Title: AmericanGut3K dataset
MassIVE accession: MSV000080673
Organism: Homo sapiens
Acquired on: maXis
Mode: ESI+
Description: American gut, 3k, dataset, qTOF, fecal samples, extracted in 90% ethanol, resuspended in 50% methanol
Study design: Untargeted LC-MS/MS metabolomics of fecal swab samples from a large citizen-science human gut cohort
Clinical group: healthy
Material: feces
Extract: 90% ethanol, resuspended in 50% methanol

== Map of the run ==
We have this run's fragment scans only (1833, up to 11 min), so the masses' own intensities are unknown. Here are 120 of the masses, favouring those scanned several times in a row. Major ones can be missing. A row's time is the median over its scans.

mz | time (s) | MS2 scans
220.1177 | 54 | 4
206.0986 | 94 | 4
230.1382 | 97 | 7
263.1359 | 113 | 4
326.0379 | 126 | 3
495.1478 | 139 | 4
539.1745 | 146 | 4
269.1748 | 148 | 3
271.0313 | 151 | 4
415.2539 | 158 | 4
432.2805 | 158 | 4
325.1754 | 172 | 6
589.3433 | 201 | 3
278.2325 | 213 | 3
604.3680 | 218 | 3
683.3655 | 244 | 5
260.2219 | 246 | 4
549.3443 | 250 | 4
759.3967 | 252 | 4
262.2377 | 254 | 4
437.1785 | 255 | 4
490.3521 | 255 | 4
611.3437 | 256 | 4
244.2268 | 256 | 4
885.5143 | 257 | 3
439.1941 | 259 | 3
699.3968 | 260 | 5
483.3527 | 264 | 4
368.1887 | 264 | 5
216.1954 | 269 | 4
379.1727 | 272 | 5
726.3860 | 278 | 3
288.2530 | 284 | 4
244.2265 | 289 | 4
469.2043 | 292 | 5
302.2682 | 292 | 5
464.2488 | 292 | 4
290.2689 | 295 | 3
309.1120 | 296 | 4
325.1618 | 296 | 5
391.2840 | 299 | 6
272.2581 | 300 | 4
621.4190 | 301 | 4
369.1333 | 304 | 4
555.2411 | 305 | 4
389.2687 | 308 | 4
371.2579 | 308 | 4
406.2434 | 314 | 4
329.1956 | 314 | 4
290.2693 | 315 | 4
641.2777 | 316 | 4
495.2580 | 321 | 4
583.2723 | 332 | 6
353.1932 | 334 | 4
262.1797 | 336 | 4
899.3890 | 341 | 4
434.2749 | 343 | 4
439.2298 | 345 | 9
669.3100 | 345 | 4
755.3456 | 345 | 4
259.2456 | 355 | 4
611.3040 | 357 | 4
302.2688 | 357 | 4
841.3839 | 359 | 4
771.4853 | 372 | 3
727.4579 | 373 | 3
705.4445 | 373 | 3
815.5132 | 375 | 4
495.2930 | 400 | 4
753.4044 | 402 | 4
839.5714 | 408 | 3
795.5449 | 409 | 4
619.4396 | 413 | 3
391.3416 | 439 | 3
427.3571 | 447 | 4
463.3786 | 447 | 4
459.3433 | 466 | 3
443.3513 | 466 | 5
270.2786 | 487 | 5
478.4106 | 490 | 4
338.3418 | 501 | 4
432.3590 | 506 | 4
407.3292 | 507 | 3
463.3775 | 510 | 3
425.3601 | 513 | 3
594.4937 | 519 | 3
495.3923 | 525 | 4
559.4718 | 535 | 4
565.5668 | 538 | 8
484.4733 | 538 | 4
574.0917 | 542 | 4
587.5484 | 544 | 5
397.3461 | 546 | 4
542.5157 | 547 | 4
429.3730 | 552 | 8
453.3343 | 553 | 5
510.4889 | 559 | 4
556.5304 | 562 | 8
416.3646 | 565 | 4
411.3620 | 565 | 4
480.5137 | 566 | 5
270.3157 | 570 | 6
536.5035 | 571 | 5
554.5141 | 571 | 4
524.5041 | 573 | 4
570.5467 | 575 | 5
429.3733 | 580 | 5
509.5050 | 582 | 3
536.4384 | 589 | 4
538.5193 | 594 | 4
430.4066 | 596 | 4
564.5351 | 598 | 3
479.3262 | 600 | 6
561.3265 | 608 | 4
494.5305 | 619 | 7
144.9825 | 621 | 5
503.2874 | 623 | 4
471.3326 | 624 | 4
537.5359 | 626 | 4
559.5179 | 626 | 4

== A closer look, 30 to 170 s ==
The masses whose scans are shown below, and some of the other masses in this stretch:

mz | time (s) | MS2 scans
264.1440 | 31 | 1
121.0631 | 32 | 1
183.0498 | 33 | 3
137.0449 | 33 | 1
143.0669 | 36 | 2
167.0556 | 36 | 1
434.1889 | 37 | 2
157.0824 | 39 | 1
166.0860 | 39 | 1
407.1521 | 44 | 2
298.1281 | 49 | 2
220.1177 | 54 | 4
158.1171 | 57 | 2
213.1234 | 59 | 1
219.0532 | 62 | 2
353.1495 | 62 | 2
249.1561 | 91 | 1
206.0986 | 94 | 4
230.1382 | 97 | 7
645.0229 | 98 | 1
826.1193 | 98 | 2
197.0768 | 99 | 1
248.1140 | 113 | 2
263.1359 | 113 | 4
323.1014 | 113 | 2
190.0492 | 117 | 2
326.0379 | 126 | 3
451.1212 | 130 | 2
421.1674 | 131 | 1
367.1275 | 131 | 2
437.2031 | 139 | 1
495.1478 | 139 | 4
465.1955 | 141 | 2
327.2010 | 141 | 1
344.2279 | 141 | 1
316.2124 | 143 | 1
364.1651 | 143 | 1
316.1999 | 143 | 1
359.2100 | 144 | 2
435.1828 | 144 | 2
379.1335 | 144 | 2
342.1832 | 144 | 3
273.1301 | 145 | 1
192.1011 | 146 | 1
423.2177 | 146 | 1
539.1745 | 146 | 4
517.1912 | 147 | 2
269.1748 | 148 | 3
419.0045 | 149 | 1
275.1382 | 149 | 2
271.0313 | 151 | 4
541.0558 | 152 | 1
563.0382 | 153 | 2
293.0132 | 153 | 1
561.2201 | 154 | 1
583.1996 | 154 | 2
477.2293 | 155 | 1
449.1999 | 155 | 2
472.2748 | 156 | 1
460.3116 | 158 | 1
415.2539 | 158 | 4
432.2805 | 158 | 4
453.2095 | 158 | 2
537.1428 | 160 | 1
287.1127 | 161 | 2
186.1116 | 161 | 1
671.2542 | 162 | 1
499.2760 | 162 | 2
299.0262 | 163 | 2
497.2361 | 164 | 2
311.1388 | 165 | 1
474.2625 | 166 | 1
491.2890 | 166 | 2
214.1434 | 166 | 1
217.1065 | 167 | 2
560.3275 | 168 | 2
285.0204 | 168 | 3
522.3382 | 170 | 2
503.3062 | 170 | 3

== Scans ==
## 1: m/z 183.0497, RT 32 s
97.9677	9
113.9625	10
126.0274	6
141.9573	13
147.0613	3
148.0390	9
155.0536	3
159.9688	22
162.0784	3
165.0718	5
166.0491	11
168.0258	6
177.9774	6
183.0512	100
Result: Precursor loses CO to 155.0536. Formula: undetermined. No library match.

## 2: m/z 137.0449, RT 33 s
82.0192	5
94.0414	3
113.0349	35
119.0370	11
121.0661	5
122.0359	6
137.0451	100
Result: The ion is C5H5N4O+. This scan alone may not settle the call.

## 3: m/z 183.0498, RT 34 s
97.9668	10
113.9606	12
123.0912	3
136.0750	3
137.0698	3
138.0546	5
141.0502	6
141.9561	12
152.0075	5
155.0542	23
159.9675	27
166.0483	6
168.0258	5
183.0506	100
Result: Ion formula probably C6H7N4O3+. This scan alone may not settle the call.

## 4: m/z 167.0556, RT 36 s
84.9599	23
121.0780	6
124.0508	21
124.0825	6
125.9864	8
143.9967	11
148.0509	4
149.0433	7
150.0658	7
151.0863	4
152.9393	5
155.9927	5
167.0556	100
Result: Ion formula probably C6H7N4O2+. This scan alone may not settle the call.

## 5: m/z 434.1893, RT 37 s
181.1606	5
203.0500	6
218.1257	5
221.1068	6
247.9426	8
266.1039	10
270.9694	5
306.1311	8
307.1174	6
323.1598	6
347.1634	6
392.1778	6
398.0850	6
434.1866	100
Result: Ion formula probably C25H28N3O2S+. This scan alone may not settle the call.

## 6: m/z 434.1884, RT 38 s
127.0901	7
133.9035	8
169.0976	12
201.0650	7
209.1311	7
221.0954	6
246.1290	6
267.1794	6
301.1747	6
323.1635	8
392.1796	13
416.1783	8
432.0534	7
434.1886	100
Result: Ion formula probably C25H28N3O2S+. This scan alone may not settle the call.

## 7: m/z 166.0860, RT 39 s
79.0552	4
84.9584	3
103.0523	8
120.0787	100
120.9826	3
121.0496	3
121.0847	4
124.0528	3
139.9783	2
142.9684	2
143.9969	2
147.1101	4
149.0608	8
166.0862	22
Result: Ion formula probably C9H12NO2+. This scan alone may not settle the call.

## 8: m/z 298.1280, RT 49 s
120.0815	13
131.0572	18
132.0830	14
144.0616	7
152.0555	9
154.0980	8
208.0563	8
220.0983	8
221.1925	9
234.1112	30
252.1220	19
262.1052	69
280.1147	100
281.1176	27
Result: Ion formula probably C14H20NO6+. This scan alone may not settle the call.

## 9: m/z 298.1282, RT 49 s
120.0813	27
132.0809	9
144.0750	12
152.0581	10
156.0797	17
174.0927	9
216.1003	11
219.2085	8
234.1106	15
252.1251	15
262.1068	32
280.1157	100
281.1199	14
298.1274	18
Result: Ion formula probably C14H20NO6+.
Assigned peaks: 120.0813 C8H10N+; 132.0809 C9H10N+; 156.0797 C11H10N+; 216.1003 C13H14NO2+; 234.1106 C13H16NO3+ (CH2O2 + H2O lost); 262.1068 C14H16NO4+ (2 H2O lost); 280.1157 C14H18NO5+ (H2O lost); 298.1274 C14H20NO6+ precursor

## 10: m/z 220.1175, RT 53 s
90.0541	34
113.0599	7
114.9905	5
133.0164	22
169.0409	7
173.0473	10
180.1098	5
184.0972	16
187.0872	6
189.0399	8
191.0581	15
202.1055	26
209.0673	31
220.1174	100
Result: Ion C9H18NO5+, likely [M+H]+ of C9H17NO5; structure open.

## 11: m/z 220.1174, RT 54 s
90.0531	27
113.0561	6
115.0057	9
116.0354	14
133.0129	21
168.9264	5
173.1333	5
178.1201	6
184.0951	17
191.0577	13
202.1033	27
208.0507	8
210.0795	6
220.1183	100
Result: Ion C9H18NO5+, likely [M+H]+ of C9H17NO5; structure open.

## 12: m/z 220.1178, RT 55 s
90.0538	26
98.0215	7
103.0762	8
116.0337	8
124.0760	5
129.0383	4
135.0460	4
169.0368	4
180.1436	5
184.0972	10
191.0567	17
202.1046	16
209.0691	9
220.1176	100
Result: [M+H]+ of C9H17NO5; best candidate, uncertain: pantothenic acid, CC(C)(CO)C(O)C(=O)NCCC(=O)O.

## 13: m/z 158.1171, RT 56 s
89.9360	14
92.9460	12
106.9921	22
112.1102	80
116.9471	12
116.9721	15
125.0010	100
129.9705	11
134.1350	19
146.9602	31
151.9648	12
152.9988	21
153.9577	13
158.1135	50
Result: Ion formula probably C8H16NO2+.

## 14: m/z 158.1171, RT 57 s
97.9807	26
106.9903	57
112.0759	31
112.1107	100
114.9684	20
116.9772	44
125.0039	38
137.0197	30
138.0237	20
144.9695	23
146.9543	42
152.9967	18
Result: Ion C8H16NO2+, likely [M+H]+ of C8H15NO2; structure open.

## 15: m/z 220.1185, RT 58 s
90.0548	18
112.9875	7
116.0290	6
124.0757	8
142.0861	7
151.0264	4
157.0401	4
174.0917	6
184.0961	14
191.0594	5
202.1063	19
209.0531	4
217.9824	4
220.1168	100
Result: [M+H]+ of C9H17NO5; best candidate, uncertain: pantothenic acid, CC(C)(CO)C(O)C(=O)NCCC(=O)O.
Structure candidates for C9H17NO5 [M+H]+, most likely first: pantothenic acid, CC(C)(CO)C(O)C(=O)NCCC(=O)O: 0.57; other: 0.43
Assigned peaks: 90.0548 C3H8NO2+; 112.9875 C4HO4+; 124.0757 C7H10NO+; 142.0861 C7H12NO2+ (C2H6O3 lost); 184.0961 C9H14NO3+ (2 H2O lost); 202.1063 C9H16NO4+ (H2O lost); 220.1168 C9H18NO5+ precursor

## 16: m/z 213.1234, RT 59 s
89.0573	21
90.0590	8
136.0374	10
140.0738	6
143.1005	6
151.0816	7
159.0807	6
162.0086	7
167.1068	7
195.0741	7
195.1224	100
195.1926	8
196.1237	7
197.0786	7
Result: Ion formula probably C10H17N2O3+. This spectrum alone may not be enough to confirm it. Much of the strong signal is not assigned to this ion.

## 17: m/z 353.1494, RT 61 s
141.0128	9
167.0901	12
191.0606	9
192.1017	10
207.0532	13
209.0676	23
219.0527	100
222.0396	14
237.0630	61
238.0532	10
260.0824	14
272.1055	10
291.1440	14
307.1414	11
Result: Ion C20H21N2O4+, likely [M+H]+ of C20H20N2O4; structure open.
Structure candidates for C20H20N2O4 [M+H]+, most likely first: CCOC(=O)CC1CC(C(=O)OCC)=C(c2ccccc2)C1(C#N)C#N: 0.20; 3-oxo-N-[4-[4-(3-oxobutanoylamino)phenyl]phenyl]butanamide, CC(=O)CC(=O)Nc1ccc(-c2ccc(NC(=O)CC(C)=O)cc2)cc1: 0.05; other: 0.75
Assigned peaks: 191.0606 C13H7N2+; 192.1017 C11H14NO2+; 207.0532 C13H7N2O+; 209.0676 C10H11NO4+•; 219.0527 C11H9NO4+•; 260.0824 C18H12O2+•; 272.1055 C19H14NO+; 307.1414 C19H19N2O2+ (CH2O2 lost)

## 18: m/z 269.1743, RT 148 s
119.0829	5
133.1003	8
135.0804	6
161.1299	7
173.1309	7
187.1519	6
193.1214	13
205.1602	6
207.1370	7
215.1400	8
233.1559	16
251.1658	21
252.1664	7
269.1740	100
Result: The ion is C15H25O4+. This scan alone may not settle the call.

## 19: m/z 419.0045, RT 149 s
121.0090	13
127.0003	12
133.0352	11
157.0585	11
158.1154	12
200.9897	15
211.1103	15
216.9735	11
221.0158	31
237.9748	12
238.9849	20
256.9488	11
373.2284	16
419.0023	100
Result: Ion formula probably C12H19Cl3NaO8+. This scan alone may not settle the call.

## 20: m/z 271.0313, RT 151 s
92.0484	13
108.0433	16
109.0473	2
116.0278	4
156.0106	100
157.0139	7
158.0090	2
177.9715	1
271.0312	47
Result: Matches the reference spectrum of sulfamethizole. Formula C9H10N4O2S2, ion [M+H]+, structure Cc1nnc(NS(=O)(=O)c2ccc(N)cc2)s1.
Assigned peaks: 92.0484 C6H6N+ (piece *c1ccc(N)cc1); 108.0433 C6H6NO+; 116.0278 C3H6N3S+; 156.0106 C6H6NO2S+ (piece *S(=O)(=O)c1ccc(N)cc1); 158.0090 C6H8NS2+; 271.0312 C9H11N4O2S2+ precursor

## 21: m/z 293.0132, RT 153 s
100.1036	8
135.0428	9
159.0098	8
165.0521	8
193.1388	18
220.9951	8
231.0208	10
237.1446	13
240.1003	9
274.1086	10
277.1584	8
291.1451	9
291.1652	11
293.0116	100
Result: Elutes with scan 20, and together they fit one molecule, C9H10N4O2S2, as [M+H]+ there and [M+Na]+ here. The ion is then C9H10N4NaO2S2+.

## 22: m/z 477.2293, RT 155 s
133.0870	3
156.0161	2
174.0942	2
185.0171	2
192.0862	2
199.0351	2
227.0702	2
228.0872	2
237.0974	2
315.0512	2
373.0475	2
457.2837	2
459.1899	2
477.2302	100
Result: Ion formula probably C20H38NaO11+. This ion alone may not settle the call.

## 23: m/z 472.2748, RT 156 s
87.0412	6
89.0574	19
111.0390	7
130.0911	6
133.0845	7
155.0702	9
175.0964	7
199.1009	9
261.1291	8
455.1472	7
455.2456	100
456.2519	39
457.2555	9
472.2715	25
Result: Ion formula probably C20H42NO11+. This scan alone may not settle the call.
Assigned peaks: 133.0845 C6H13O3+; 155.0702 C8H11O3+; 175.0964 C8H15O4+; 455.2456 C20H39O11+ (NH3 lost)

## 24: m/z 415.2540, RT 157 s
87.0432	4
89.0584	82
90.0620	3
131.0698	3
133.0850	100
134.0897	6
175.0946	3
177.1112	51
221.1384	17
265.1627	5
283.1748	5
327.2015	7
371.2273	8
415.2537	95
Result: Level 2: Nonaethylene glycol | C18H38O10 | [M+H]+ | C(COCCOCCO)OCCOCCOCCOCCOCCOCCO No standard was run, so an isomer is possible.
Assigned peaks: 87.0432 C4H7O2+; 89.0584 C4H9O2+ (piece *CCOCCO); 131.0698 C6H11O3+; 133.0850 C6H13O3+ (piece *CCOCCOCCO); 177.1112 C8H17O4+ (piece *CCOCCOCCOCCO); 221.1384 C10H21O5+ (piece *CCOCCOCCOCCOCCO); 265.1627 C12H25O6+ (piece *CCOCCOCCOCCOCCOCCO); 283.1748 C12H27O7+ (piece *OCCOCCOCCOCCOCCOCCO); 327.2015 C14H31O8+ (piece *OCCOCCOCCOCCOCCOCCOCCO); 371.2273 C16H35O9+ (C2H4O lost); 415.2537 C18H39O10+ precursor

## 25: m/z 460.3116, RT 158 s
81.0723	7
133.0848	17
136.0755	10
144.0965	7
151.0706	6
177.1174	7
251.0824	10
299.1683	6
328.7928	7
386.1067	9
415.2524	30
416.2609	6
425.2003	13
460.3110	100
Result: Ion formula probably C20H46NO10+. This scan alone may not settle the call.

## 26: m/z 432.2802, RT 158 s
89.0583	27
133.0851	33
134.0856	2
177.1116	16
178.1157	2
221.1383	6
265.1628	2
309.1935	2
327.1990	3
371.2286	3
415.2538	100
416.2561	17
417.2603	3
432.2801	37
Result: Appears at about the same time as scan 24, and the two masses fit one molecule, C18H38O10, as [M+H]+ there and [M+NH4]+ here. [M+NH4]+ of C18H38O10, probably Nonaethylene glycol, OCCOCCOCCOCCOCCOCCOCCOCCOCCO.
Structure candidates for C18H38O10 [M+NH4]+, most likely first: Nonaethylene glycol, OCCOCCOCCOCCOCCOCCOCCOCCOCCO: 0.87; other: 0.13
Assigned peaks: 133.0851 C6H13O3+ (piece *CCOCCOCCO); 177.1116 C8H17O4+ (piece *CCOCCOCCOCCO); 221.1383 C10H21O5+ (piece *CCOCCOCCOCCOCCO); 415.2538 C18H39O10+ (NH3 lost); 432.2801 C18H42NO10+ precursor

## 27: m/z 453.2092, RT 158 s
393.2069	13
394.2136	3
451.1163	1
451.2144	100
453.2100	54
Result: Appears at about the same time as scan 24, and together they fit one molecule, C18H38O10, as [M+H]+ there and [M+K]+ here. The ion is then C18H38KO10+.

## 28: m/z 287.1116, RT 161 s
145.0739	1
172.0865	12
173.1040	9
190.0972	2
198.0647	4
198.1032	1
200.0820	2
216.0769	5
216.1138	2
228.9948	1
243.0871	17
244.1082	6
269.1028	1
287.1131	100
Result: [M+H]+ of C14H14N4O3, probably 10-(2-hydroxyethyl)-7,8-dimethylbenzo[g]pteridine-2,4-dione, Cc1cc2nc3c(=O)[nH]c(=O)nc-3n(CCO)c2cc1C.
Structure candidates for C14H14N4O3 [M+H]+, most likely first: 10-(2-hydroxyethyl)-7,8-dimethylbenzo[g]pteridine-2,4-dione, Cc1cc2nc3c(=O)[nH]c(=O)nc-3n(CCO)c2cc1C: 0.75; other: 0.25
Assigned peaks: 172.0865 C10H10N3+; 190.0972 C10H12N3O+ (C4H3NO2 lost); 198.0647 C11H8N3O+ (C3H7NO2 lost); 200.0820 C11H10N3O+ (C3H5NO2 lost); 216.0769 C11H10N3O2+ (C3H5NO lost); 216.1138 C12H14N3O+ (C2HNO2 lost); 243.0871 C12H11N4O2+ (C2H4O lost); 244.1082 C13H14N3O2+ (HNCO lost); 269.1028 C14H13N4O2+ (H2O lost); 287.1131 C14H15N4O3+ precursor

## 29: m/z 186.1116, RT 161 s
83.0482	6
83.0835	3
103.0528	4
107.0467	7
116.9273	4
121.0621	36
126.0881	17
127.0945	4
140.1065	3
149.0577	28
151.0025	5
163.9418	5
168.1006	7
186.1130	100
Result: The ion is C9H16NO3+. This scan alone may not settle the call.

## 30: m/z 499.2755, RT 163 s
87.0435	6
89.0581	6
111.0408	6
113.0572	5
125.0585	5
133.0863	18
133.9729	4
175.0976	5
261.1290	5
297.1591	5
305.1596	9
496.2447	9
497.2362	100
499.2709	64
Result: Ion formula probably C22H43O12+. This scan alone may not settle the call.

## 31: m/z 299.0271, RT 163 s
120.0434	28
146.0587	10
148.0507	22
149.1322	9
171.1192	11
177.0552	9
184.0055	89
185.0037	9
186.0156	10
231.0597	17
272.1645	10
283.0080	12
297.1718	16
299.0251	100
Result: Ion formula probably C10H11N4O3S2+.
Structure candidates for C10H10N4O3S2 [M+H]+, most likely first: Cc1nnc(NS(=O)(=O)c2ccc(NC=O)cc2)s1 (in silico): 0.13; other: 0.87
Assigned peaks: 120.0434 C7H6NO+; 146.0587 C9H8NO+; 148.0507 C7H6N3O+; 184.0055 C7H6NO3S+; 186.0156 C6H8N3S2+; 283.0080 C10H9N3O3S2+•; 299.0251 C10H11N4O3S2+ precursor

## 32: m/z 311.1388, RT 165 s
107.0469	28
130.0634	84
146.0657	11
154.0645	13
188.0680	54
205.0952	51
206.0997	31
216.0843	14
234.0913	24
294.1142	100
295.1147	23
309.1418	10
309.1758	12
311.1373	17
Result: The ion is C18H19N2O3+. This scan alone may not settle the call.

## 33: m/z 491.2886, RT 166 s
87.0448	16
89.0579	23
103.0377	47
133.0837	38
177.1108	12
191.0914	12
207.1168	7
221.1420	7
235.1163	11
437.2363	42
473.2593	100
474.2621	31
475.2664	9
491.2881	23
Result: Ion formula probably C28H44O5P+. This spectrum alone may not be enough to confirm it.

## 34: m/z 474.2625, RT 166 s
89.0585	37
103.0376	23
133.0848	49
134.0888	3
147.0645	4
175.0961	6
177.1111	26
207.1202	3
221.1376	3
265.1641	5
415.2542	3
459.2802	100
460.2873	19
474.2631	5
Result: Fragments with one fitting formula: 103.0376 C4H7O3+, 89.0585 C4H9O2+. Often a marker: 89.0585 (polyethylene glycol unit); isomers are possible. Formula: undetermined. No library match.

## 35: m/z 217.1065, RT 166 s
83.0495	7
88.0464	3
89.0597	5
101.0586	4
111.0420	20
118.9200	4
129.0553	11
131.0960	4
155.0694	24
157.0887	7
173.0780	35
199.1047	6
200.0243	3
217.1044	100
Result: Fragments with one fitting formula: 89.0597 C4H9O2+, 83.0495 C5H7O+. Formula: undetermined. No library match.

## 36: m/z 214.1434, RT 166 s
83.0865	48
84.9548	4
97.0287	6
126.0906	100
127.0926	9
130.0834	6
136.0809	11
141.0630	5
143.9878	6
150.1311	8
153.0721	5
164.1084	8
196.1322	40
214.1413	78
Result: Precursor loses H2O to 196.1322. Fragments with one fitting formula: 97.0287 C5H5O2+. Formula: undetermined. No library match.

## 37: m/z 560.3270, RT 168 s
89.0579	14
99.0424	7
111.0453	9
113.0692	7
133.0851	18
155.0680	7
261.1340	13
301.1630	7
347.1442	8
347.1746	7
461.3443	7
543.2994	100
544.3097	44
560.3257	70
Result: Ion C24H50NO13+, likely [M+NH4]+ of C24H46O13; structure open. This scan alone may not settle the call.
Structure candidates for C24H46O13 [M+NH4]+, most likely first: OCCOCCOCCOCCOCCOC1COC2C(OCCOCCOCCOCCO)COC12 (in silico): 0.07; OCCOCCOCCOCCOCCOC=COC=COCCOCCOCCOCCOCCO (in silico): 0.05; other: 0.88
Assigned peaks: 133.0851 C6H13O3+; 261.1340 C12H21O6+; 301.1630 C15H25O6+; 543.2994 C24H47O13+ (NH3 lost); 560.3257 C24H50NO13+ precursor

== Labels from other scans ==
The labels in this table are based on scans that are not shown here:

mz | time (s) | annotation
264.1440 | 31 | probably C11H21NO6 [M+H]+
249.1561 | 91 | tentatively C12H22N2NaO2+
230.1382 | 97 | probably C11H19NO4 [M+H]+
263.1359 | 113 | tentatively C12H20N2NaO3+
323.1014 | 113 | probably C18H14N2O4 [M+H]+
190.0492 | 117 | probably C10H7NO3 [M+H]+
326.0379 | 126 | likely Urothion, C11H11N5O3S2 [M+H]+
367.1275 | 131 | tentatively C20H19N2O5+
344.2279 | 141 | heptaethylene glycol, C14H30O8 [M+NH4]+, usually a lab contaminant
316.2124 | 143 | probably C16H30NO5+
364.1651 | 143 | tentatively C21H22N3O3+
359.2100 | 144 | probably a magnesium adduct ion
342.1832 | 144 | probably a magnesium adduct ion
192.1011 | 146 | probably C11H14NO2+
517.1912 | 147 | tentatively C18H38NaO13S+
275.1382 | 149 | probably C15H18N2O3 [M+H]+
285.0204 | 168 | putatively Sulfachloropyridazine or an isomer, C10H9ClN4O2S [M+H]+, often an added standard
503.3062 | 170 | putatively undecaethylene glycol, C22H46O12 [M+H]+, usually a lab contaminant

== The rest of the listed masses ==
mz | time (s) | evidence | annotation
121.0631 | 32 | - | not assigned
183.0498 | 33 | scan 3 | tentatively C6H7N4O3+
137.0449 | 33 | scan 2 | probably C5H5N4O+
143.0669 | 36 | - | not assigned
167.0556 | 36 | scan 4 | tentatively C6H7N4O2+
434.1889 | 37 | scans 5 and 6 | tentatively C25H28N3O2S+
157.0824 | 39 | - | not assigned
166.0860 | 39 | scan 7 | tentatively C9H12NO2+
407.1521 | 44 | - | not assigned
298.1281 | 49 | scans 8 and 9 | tentatively C14H20NO6+
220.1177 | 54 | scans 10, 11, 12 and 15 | tentatively pantothenic acid, C9H17NO5 [M+H]+
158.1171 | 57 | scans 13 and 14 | probably C8H15NO2 [M+H]+
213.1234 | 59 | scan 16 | tentatively C10H17N2O3+ (the spectrum may be mixed)
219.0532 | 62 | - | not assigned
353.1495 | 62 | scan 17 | probably C20H20N2O4 [M+H]+
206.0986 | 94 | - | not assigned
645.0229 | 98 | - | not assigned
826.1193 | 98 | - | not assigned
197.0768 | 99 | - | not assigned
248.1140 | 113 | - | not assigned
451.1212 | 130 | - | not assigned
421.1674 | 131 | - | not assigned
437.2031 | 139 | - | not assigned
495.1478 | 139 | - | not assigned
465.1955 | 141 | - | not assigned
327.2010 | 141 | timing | probably [M+H]+ of the molecule that gives 344.2279 (heptaethylene glycol), usually a lab contaminant
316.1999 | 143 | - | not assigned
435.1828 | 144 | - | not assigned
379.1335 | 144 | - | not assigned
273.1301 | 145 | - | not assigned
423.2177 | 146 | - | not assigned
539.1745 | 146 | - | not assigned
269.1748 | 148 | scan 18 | probably C15H25O4+
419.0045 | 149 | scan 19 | tentatively C12H19Cl3NaO8+
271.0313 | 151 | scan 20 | putatively sulfamethizole, C9H10N4O2S2 [M+H]+, often an added standard
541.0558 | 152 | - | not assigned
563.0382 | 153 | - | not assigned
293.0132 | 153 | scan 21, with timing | probably [M+Na]+ of the molecule that gives 271.0313 (putatively sulfamethizole), often an added standard
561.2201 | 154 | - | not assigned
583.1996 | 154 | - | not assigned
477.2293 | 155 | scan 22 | tentatively C20H38NaO11+
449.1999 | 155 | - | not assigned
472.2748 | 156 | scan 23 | tentatively C20H42NO11+
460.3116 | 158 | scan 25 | tentatively C20H46NO10+
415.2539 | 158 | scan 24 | putatively Nonaethylene glycol, C18H38O10 [M+H]+, usually a lab contaminant
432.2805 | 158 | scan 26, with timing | probably [M+NH4]+ of the molecule that gives 415.2539 (putatively Nonaethylene glycol), usually a lab contaminant
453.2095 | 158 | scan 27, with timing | probably [M+K]+ of the molecule that gives 415.2539 (putatively Nonaethylene glycol), usually a lab contaminant
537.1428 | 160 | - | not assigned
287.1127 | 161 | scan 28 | likely 10-(2-hydroxyethyl)-7,8-dimethylbenzo[g]pteridine-2,4-dione, C14H14N4O3 [M+H]+
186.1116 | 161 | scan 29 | probably C9H16NO3+
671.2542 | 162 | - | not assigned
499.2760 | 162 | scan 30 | tentatively C22H43O12+
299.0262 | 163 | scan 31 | tentatively C10H11N4O3S2+
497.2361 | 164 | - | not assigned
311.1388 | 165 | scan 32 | probably C18H19N2O3+
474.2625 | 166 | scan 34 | not assigned
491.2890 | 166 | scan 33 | tentatively C28H44O5P+
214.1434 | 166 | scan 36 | not assigned
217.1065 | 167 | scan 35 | not assigned
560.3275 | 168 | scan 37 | probably C24H46O13 [M+NH4]+, in a PEG-type series, so probably a contaminant
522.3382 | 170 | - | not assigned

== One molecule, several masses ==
- At 141 s, 2 masses probably come from one molecule, heptaethylene glycol (C14H30O8), usually a lab contaminant: 344.2279 [M+NH4]+ and 327.2010 [M+H]+.
- At 151 s, 2 masses probably come from one molecule, putatively sulfamethizole (C9H10N4O2S2), often an added standard: 271.0313 [M+H]+ and 293.0132 [M+Na]+.
- At 158 s, 3 masses probably come from one molecule, putatively Nonaethylene glycol (C18H38O10), usually a lab contaminant: 415.2539 [M+H]+, 432.2805 [M+NH4]+ and 453.2095 [M+K]+.